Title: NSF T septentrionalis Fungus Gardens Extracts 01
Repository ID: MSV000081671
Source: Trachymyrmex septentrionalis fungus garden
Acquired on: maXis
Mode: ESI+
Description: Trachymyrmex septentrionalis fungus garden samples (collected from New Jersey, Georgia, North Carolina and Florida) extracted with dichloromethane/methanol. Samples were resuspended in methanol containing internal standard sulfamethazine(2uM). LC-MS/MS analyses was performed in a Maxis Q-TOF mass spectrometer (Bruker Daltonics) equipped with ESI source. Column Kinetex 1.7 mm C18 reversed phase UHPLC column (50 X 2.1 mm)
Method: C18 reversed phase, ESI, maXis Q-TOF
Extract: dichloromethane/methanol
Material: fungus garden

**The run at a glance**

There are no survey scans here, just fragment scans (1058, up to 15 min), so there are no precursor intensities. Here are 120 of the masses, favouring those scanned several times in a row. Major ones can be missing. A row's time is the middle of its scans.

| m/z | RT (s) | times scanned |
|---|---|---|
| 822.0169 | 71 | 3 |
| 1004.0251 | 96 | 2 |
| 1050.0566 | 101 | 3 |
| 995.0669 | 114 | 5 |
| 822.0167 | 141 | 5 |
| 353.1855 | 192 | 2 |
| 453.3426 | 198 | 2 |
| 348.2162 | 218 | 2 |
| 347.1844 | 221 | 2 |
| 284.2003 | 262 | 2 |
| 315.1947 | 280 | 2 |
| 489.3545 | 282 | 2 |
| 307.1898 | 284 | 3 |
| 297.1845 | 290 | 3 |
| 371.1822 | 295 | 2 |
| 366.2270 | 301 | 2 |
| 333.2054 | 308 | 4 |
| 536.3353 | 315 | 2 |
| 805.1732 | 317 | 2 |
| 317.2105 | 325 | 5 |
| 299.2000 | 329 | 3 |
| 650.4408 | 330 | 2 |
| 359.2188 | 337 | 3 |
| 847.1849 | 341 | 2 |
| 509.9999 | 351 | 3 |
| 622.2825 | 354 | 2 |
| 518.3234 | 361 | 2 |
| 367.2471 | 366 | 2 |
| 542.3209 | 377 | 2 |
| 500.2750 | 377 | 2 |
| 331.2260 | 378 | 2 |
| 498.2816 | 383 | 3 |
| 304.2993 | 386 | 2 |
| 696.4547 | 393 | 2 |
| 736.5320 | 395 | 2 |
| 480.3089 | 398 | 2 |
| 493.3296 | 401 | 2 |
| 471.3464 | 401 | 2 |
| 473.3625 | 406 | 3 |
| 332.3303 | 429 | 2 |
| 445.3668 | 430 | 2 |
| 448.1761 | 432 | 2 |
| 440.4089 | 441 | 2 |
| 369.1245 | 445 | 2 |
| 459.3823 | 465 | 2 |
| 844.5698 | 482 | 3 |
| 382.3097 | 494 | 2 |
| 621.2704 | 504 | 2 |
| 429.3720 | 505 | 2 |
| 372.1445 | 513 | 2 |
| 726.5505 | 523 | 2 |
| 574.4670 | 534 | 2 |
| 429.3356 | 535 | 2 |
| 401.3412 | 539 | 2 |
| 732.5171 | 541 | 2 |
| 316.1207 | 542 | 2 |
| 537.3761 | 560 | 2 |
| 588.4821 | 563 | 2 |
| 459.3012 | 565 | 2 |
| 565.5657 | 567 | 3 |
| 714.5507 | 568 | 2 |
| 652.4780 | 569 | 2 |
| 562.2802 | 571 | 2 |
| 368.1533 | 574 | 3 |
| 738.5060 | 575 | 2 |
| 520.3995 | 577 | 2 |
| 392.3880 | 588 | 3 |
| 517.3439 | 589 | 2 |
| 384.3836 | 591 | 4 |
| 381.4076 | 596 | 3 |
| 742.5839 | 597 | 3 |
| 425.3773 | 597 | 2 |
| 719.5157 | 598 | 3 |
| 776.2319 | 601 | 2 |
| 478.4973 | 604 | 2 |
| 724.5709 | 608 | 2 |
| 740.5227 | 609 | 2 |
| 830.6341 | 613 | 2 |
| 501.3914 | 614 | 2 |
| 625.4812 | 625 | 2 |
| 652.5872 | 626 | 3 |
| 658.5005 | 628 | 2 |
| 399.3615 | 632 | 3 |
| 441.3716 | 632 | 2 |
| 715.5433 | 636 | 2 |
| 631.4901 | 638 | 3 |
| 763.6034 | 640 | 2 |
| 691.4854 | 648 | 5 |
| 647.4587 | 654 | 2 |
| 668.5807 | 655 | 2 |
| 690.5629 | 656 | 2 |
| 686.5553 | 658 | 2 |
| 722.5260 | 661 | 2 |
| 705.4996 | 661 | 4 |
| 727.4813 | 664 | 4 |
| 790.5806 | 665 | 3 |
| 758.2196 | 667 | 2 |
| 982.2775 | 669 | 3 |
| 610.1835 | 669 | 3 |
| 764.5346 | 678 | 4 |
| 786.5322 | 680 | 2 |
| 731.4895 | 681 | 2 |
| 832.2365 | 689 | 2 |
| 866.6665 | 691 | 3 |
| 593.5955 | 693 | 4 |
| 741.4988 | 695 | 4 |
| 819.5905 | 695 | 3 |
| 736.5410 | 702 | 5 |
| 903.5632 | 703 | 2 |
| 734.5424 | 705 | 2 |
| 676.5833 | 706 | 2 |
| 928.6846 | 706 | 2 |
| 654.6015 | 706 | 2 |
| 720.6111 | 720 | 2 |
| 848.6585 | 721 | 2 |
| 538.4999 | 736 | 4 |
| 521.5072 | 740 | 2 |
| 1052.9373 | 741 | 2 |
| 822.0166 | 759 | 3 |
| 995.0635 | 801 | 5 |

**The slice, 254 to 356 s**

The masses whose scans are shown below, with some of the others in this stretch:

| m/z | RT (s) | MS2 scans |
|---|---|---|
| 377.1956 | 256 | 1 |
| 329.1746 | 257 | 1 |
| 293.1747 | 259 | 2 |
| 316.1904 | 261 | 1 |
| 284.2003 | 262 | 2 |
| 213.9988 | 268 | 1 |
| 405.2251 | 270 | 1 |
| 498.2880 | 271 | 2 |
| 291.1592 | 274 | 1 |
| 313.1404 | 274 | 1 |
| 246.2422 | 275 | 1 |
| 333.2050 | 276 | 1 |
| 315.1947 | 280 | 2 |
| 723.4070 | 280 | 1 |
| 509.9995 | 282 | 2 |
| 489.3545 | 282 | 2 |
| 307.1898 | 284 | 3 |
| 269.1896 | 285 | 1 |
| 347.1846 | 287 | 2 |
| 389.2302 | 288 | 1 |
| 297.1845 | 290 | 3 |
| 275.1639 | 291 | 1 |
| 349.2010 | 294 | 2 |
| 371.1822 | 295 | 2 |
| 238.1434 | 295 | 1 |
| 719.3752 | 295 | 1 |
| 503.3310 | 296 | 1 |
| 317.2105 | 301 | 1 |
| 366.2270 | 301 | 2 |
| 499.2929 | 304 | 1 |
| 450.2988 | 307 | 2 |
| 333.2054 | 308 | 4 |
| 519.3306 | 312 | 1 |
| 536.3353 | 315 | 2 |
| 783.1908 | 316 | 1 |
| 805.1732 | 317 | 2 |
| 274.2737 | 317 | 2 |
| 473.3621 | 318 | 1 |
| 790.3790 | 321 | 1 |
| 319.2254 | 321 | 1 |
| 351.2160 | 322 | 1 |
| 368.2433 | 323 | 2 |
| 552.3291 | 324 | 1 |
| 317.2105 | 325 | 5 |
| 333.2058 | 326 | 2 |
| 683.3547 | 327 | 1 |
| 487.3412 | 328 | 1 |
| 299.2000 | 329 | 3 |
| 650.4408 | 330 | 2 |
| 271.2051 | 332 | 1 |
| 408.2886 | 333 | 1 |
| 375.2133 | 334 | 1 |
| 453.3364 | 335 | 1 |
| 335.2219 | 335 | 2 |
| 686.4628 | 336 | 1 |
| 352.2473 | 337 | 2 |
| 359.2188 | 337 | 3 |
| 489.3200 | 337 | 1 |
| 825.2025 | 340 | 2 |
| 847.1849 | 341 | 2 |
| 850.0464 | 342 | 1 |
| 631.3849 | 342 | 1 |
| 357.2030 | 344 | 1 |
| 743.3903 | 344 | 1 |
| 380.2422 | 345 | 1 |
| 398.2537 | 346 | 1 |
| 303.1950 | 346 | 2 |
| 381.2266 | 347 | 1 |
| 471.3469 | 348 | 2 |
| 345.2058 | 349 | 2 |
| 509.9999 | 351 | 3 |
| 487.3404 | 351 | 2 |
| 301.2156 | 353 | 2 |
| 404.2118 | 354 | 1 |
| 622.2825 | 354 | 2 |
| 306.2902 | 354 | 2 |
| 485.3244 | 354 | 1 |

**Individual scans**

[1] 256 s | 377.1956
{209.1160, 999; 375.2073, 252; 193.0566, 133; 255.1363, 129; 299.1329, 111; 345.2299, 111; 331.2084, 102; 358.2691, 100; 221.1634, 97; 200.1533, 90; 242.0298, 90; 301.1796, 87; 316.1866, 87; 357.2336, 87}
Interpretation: C21H29O6+; most likely C21H28O6 as [M+H]+. No structure assigned.
Peak formulas, by exact mass: 209.1160: C12H17O3+ | 301.1796: C19H25O3+
Chance of each structure for C21H28O6 [M+H]+: Bisphenol A bis(2,3-dihydroxypropyl) ether, CC(C)(c1ccc(OCC(O)CO)cc1)c1ccc(OCC(O)CO)cc1, p=0.31 | COc1ccc(C(C)(C)c2ccc(OC)c(OC)c2OC)c(OC)c1OC, p=0.04 | other, p=0.65

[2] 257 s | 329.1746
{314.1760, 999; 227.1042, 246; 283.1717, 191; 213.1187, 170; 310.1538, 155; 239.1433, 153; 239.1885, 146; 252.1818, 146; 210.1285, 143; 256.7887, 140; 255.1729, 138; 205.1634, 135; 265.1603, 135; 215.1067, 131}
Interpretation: Ion formula probably C20H25O4+. Much of the strong signal is not assigned to this ion.

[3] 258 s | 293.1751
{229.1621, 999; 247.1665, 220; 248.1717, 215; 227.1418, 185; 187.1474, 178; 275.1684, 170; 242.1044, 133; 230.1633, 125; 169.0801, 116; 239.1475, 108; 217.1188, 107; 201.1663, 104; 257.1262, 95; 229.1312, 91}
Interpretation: Ion formula C17H25O4+; adduct and structure open. This scan alone may not settle the call. Much of the strong signal is not assigned to this ion.

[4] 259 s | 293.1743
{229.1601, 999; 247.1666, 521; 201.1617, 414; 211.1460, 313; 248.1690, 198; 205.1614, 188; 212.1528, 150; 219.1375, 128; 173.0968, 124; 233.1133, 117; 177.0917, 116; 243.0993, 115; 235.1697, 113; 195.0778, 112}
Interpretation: Ion formula C17H25O4+; adduct and structure open. Much of the strong signal is not assigned to this ion.

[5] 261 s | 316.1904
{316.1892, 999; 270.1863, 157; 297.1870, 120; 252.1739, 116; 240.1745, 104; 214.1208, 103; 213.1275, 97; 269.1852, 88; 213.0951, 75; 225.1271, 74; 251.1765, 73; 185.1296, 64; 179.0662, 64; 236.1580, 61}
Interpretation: Ion formula probably C19H26NO3+.

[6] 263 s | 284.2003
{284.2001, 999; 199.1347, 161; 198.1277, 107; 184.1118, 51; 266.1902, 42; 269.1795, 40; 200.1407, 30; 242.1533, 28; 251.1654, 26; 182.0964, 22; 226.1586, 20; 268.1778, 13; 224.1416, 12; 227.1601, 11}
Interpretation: C19H26NO+; most likely C19H25NO as [M+H]+. No structure assigned.
Peak formulas, by exact mass: 182.0964: C13H12N+ | 184.1118: C13H14N+ | 198.1277: C14H16N+ | 199.1347: C14H17N+• | 226.1586: C16H20N+ | 242.1533: C16H20NO+ | 251.1654: C18H21N+• | 266.1902: C19H24N+ | 284.2001: C19H26NO+ (precursor)

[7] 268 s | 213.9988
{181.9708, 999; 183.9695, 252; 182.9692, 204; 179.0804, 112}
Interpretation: Likely inorganic or metal-containing ion.

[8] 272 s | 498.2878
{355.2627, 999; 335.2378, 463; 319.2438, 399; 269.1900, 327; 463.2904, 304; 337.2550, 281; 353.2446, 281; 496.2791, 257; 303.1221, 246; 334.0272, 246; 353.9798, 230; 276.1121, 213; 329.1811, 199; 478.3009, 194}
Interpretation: Ion formula probably C26H44NO6S+.

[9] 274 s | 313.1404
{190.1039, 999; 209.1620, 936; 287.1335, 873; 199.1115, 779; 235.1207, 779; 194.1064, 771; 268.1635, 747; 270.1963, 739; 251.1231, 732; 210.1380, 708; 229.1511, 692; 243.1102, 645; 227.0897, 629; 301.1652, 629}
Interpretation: Ion formula C17H22NaO4+; adduct and structure open. This ion alone may not settle the call. Much of the strong signal is not assigned to this ion.

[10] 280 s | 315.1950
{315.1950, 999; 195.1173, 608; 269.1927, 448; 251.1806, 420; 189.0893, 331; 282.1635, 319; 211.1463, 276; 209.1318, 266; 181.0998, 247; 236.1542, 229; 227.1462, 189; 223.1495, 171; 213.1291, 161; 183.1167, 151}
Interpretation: Ion formula C20H27O3+; adduct and structure open.

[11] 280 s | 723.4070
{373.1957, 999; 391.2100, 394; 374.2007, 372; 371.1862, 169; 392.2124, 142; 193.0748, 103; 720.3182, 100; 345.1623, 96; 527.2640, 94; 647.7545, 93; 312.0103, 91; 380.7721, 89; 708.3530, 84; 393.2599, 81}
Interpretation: Ion formula probably C40H60NaO10+.
Peak formulas, by exact mass: 371.1862: C22H27O5+ | 373.1957: C29H25+ | 393.2599: C21H38NaO5+ | 527.2640: C30H39O8+

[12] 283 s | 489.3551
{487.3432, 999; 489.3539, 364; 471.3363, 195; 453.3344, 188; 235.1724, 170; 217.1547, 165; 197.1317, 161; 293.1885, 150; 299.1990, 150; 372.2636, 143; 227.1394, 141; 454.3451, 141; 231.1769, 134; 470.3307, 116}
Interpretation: Ion formula probably C30H49O5+. This scan alone may not settle the call.

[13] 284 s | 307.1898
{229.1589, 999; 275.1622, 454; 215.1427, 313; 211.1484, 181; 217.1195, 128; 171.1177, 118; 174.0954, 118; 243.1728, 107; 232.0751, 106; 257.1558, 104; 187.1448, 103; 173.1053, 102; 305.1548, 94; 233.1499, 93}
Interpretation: Ion formula C18H27O4+; adduct and structure open.
Peak formulas, by exact mass: 211.1484: C16H19+ | 215.1427: C15H19O+ | 229.1589: C16H21O+

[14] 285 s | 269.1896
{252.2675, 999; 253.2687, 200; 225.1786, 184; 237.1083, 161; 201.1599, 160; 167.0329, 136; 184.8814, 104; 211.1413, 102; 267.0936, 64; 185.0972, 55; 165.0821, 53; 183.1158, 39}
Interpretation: Ion formula probably C19H25O+. Possibly formed in the source. Much of the strong signal is not assigned to this ion.

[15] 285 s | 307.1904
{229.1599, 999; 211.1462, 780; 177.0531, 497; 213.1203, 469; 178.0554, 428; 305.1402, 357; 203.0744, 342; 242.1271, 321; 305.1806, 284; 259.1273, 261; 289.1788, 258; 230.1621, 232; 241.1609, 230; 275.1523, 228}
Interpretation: Ion formula probably C18H27O4+. Much of the strong signal is not assigned to this ion.

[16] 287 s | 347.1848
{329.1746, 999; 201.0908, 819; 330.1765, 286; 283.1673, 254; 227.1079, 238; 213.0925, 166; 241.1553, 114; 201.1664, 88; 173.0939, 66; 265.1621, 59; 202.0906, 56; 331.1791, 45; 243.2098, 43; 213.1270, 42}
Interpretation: Ion formula C20H27O5+; adduct and structure open. This scan alone may not settle the call.
Peak formulas, by exact mass: 201.0908: C13H13O2+ | 213.1270: C15H17O+ | 329.1746: C20H25O4+

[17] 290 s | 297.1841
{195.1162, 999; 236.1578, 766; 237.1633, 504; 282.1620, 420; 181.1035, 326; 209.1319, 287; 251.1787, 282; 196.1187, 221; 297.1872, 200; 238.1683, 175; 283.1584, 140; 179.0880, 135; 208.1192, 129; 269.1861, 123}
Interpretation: Ion formula probably C20H25O2+. This ion alone may not settle the call.
Peak formulas, by exact mass: 195.1162: C15H15+ | 209.1319: C16H17+ | 237.1633: C18H21+ | 251.1787: C19H23+ | 282.1620: C19H22O2+• | 297.1872: C20H25O2+ (precursor)

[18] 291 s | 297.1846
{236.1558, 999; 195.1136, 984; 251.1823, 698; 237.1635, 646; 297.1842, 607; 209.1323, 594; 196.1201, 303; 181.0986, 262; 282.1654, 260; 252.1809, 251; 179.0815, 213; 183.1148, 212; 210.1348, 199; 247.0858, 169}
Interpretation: Ion formula C20H25O2+; adduct and structure open. This ion alone may not settle the call.

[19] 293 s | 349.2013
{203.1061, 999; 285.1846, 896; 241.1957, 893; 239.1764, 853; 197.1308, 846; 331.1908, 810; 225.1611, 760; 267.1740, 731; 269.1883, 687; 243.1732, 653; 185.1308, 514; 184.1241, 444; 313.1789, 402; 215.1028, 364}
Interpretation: C20H29O5+; most likely C20H28O5 as [M+H]+. No structure assigned.

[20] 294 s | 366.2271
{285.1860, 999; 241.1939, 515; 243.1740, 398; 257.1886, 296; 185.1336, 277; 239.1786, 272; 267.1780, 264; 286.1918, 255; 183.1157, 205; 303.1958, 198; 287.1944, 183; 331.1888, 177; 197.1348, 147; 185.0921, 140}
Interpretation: C20H32NO5+; most likely C20H28O5 as [M+NH4]+. No structure assigned.
Peak formulas, by exact mass: 183.1157: C14H15+ | 239.1786: C18H23+ | 241.1939: C18H25+ | 243.1740: C17H23O+ | 257.1886: C18H25O+ | 285.1860: C19H25O2+ | 303.1958: C19H27O3+ | 331.1888: C20H27O4+

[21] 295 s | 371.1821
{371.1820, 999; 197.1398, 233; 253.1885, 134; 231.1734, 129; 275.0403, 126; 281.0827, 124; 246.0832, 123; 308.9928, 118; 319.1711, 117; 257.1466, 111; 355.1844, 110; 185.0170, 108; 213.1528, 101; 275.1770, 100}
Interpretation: Elutes with scan 19, and together they fit one molecule, C20H28O5, as [M+H]+ there and [M+Na]+ here. So this ion is probably C20H28NaO5+.

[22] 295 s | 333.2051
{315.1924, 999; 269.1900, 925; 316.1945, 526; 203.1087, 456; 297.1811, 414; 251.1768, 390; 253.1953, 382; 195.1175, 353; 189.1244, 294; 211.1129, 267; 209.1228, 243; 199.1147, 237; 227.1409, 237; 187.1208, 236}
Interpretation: Ion formula C20H29O4+; adduct and structure open. Much of the strong signal is not assigned to this ion.

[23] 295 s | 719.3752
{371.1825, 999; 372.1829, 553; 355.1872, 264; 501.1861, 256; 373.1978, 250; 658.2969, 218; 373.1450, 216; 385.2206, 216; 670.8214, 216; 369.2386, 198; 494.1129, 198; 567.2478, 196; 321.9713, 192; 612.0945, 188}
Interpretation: Comes out with scan 19, and together they fit one molecule, C20H28O5, as [M+H]+ there and [2M+Na]+ here. That would make the ion C40H56NaO10+.
Peak formulas, by exact mass: 355.1872: C20H28NaO4+ | 369.2386: C22H34NaO3+ | 371.1825: C20H28NaO5+ | 373.1450: C15H26NaO9+ | 373.1978: C20H30NaO5+ | 501.1861: C28H30NaO7+

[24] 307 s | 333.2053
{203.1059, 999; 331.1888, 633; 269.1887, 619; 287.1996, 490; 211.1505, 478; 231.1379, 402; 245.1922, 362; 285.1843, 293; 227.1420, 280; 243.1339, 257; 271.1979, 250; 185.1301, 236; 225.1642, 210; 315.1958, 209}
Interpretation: Ion formula C20H29O4+; adduct and structure open.

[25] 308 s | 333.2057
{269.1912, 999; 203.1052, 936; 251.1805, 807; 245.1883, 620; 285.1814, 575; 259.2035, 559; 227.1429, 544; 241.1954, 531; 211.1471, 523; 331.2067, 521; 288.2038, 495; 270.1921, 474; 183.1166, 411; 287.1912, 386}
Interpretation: C20H29O4+; most likely C20H28O4 as [M+H]+. No structure assigned.

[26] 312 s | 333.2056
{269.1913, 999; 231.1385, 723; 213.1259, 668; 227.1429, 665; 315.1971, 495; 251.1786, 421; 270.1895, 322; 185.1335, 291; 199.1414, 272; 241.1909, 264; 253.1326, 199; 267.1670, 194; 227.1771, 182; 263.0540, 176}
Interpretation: Ion formula C20H29O4+; adduct and structure open.

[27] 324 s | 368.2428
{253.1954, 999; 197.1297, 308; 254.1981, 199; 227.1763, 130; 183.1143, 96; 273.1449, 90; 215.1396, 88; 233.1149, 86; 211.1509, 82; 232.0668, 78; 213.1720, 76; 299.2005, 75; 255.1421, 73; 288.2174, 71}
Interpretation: Ion formula C20H34NO5+; adduct and structure open.
Peak formulas, by exact mass: 253.1954: C19H25+ | 288.2174: C15H30NO4+

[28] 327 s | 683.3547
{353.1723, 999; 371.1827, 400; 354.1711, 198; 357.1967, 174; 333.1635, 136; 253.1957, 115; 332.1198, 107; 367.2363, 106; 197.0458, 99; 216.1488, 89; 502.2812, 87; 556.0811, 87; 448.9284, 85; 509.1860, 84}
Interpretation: Ion formula probably C40H52NaO8+.
Peak formulas, by exact mass: 253.1957: C19H25+ | 332.1198: C25H16O+• | 333.1635: C26H21+ | 353.1723: C20H26NaO4+ | 371.1827: C20H28NaO5+

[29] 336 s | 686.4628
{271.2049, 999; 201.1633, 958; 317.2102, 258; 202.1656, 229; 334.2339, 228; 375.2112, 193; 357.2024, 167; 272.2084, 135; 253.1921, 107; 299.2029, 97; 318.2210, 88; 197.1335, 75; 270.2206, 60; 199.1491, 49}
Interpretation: Ion formula probably C40H64NO8+. This ion alone may not settle the call.
Peak formulas, by exact mass: 201.1633: C15H21+ | 270.2206: C19H28N+ | 271.2049: C19H27O+ | 317.2102: C20H29O3+ | 318.2210: C23H28N+ | 375.2112: C29H27+

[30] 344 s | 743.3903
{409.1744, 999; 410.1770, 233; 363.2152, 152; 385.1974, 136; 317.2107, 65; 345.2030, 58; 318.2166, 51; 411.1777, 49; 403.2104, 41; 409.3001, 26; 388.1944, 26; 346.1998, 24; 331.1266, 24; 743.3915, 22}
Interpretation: Ranked ion formulas (unconfirmed): C44H59N2O4S2+ 0.26. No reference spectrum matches.

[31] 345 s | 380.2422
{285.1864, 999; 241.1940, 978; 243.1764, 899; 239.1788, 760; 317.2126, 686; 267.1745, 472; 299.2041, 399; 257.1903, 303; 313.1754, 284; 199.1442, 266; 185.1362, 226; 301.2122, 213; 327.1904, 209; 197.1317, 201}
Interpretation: C21H34NO5+; most likely C21H30O5 as [M+NH4]+. No structure assigned.

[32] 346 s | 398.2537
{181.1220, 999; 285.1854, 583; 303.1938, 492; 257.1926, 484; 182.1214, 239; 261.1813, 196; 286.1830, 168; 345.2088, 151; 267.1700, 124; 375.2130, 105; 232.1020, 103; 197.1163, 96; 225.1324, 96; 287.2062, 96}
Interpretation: Ion formula probably C21H36NO6+.
Peak formulas, by exact mass: 181.1220: C11H17O2+ | 197.1163: C11H17O3+ | 225.1324: C9H21O6+ | 285.1854: C19H25O2+ | 303.1938: C19H27O3+

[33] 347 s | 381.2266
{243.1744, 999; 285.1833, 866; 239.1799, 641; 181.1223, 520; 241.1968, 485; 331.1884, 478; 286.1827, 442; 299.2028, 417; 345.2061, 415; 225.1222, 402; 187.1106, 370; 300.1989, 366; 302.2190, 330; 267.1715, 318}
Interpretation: C21H33O6+; most likely C21H32O6 as [M+H]+. No structure assigned.

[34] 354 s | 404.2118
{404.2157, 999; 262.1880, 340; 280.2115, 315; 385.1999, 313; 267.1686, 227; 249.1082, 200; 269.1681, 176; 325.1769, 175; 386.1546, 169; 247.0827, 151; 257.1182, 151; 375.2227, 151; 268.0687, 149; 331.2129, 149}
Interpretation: Ion formula probably C21H32NaO6+. What was isolated is the M+1 isotope of that ion.

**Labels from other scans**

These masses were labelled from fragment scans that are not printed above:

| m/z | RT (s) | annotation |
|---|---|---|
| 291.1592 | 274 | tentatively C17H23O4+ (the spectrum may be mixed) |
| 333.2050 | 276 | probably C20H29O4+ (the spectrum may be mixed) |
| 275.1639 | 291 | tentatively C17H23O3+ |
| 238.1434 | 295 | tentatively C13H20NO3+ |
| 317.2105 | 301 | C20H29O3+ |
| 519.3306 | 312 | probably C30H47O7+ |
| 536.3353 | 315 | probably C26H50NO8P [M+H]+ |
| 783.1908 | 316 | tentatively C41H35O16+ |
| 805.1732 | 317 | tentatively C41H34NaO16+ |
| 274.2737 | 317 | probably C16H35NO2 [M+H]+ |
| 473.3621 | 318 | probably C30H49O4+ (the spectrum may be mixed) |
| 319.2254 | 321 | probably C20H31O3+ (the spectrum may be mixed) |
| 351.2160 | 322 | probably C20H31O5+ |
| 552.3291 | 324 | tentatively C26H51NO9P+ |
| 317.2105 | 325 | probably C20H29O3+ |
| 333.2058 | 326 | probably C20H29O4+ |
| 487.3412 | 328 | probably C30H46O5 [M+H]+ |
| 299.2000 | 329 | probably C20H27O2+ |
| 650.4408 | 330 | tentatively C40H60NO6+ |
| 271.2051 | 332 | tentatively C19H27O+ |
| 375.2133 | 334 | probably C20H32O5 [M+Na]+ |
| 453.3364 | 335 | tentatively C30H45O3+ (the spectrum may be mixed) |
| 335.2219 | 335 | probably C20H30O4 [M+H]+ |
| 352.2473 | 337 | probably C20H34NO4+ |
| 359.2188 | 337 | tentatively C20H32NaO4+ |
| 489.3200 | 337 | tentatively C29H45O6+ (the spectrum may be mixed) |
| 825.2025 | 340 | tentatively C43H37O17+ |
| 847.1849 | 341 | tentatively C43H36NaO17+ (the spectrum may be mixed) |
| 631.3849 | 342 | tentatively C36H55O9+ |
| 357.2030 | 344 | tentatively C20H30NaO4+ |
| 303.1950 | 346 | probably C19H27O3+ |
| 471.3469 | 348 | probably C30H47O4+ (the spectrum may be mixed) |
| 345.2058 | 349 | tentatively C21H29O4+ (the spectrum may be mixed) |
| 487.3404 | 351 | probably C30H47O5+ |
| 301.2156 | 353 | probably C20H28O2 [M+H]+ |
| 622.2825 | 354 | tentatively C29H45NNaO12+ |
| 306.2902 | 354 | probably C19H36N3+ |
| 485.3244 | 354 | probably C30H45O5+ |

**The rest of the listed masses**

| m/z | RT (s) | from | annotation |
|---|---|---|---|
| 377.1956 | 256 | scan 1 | probably C21H28O6 [M+H]+ |
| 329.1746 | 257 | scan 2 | tentatively C20H25O4+ (the spectrum may be mixed) |
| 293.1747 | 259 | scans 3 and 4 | probably C17H25O4+ (the spectrum may be mixed) |
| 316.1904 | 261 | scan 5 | tentatively C19H26NO3+ |
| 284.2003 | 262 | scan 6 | probably C19H25NO [M+H]+ |
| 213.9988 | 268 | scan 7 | probably an inorganic or metal-containing ion |
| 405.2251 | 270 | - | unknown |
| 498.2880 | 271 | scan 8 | tentatively C26H44NO6S+ |
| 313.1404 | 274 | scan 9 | probably C17H22NaO4+ (the spectrum may be mixed) |
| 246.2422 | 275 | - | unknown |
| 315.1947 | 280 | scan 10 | probably C20H27O3+ |
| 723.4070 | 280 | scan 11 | tentatively C40H60NaO10+ |
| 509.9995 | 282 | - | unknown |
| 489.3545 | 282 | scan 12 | tentatively C30H49O5+ |
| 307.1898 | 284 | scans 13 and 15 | C18H27O4+ |
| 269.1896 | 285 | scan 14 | tentatively C19H25O+ (the spectrum may be mixed) |
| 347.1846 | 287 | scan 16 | probably C20H27O5+ |
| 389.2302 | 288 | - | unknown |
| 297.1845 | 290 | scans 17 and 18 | tentatively C20H25O2+ |
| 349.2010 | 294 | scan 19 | probably C20H28O5 [M+H]+ |
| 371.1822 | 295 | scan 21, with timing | probably [M+Na]+ of the molecule that gives 349.2010 (C20H28O5) |
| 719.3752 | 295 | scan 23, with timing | probably [2M+Na]+ of the molecule that gives 349.2010 (C20H28O5) |
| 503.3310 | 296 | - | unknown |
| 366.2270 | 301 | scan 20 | probably C20H28O5 [M+NH4]+ |
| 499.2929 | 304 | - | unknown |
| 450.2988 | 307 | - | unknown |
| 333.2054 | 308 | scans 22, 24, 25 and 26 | probably C20H28O4 [M+H]+ |
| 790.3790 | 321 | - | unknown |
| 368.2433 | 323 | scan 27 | C20H34NO5+ |
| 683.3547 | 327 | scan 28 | tentatively C40H52NaO8+ |
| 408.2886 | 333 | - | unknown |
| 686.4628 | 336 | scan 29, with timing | probably [2M+NH4]+ of the molecule that gives 335.2219 (C20H30O4) |
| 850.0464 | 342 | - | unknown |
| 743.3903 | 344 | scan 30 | unknown |
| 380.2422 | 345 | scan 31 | probably C21H30O5 [M+NH4]+ |
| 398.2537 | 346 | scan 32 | tentatively C21H36NO6+ |
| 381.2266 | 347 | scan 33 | probably C21H32O6 [M+H]+ |
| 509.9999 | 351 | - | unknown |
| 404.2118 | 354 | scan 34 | perhaps an isotope peak of C21H32NaO6+ |

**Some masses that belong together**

- At 294 s, 3 masses probably come from one molecule, C20H28O5: 349.2010 [M+H]+, 371.1822 [M+Na]+ and 719.3752 [2M+Na]+.
- At 335 s, 2 masses probably come from one molecule, C20H30O4: 335.2219 [M+H]+ and 686.4628 [2M+NH4]+.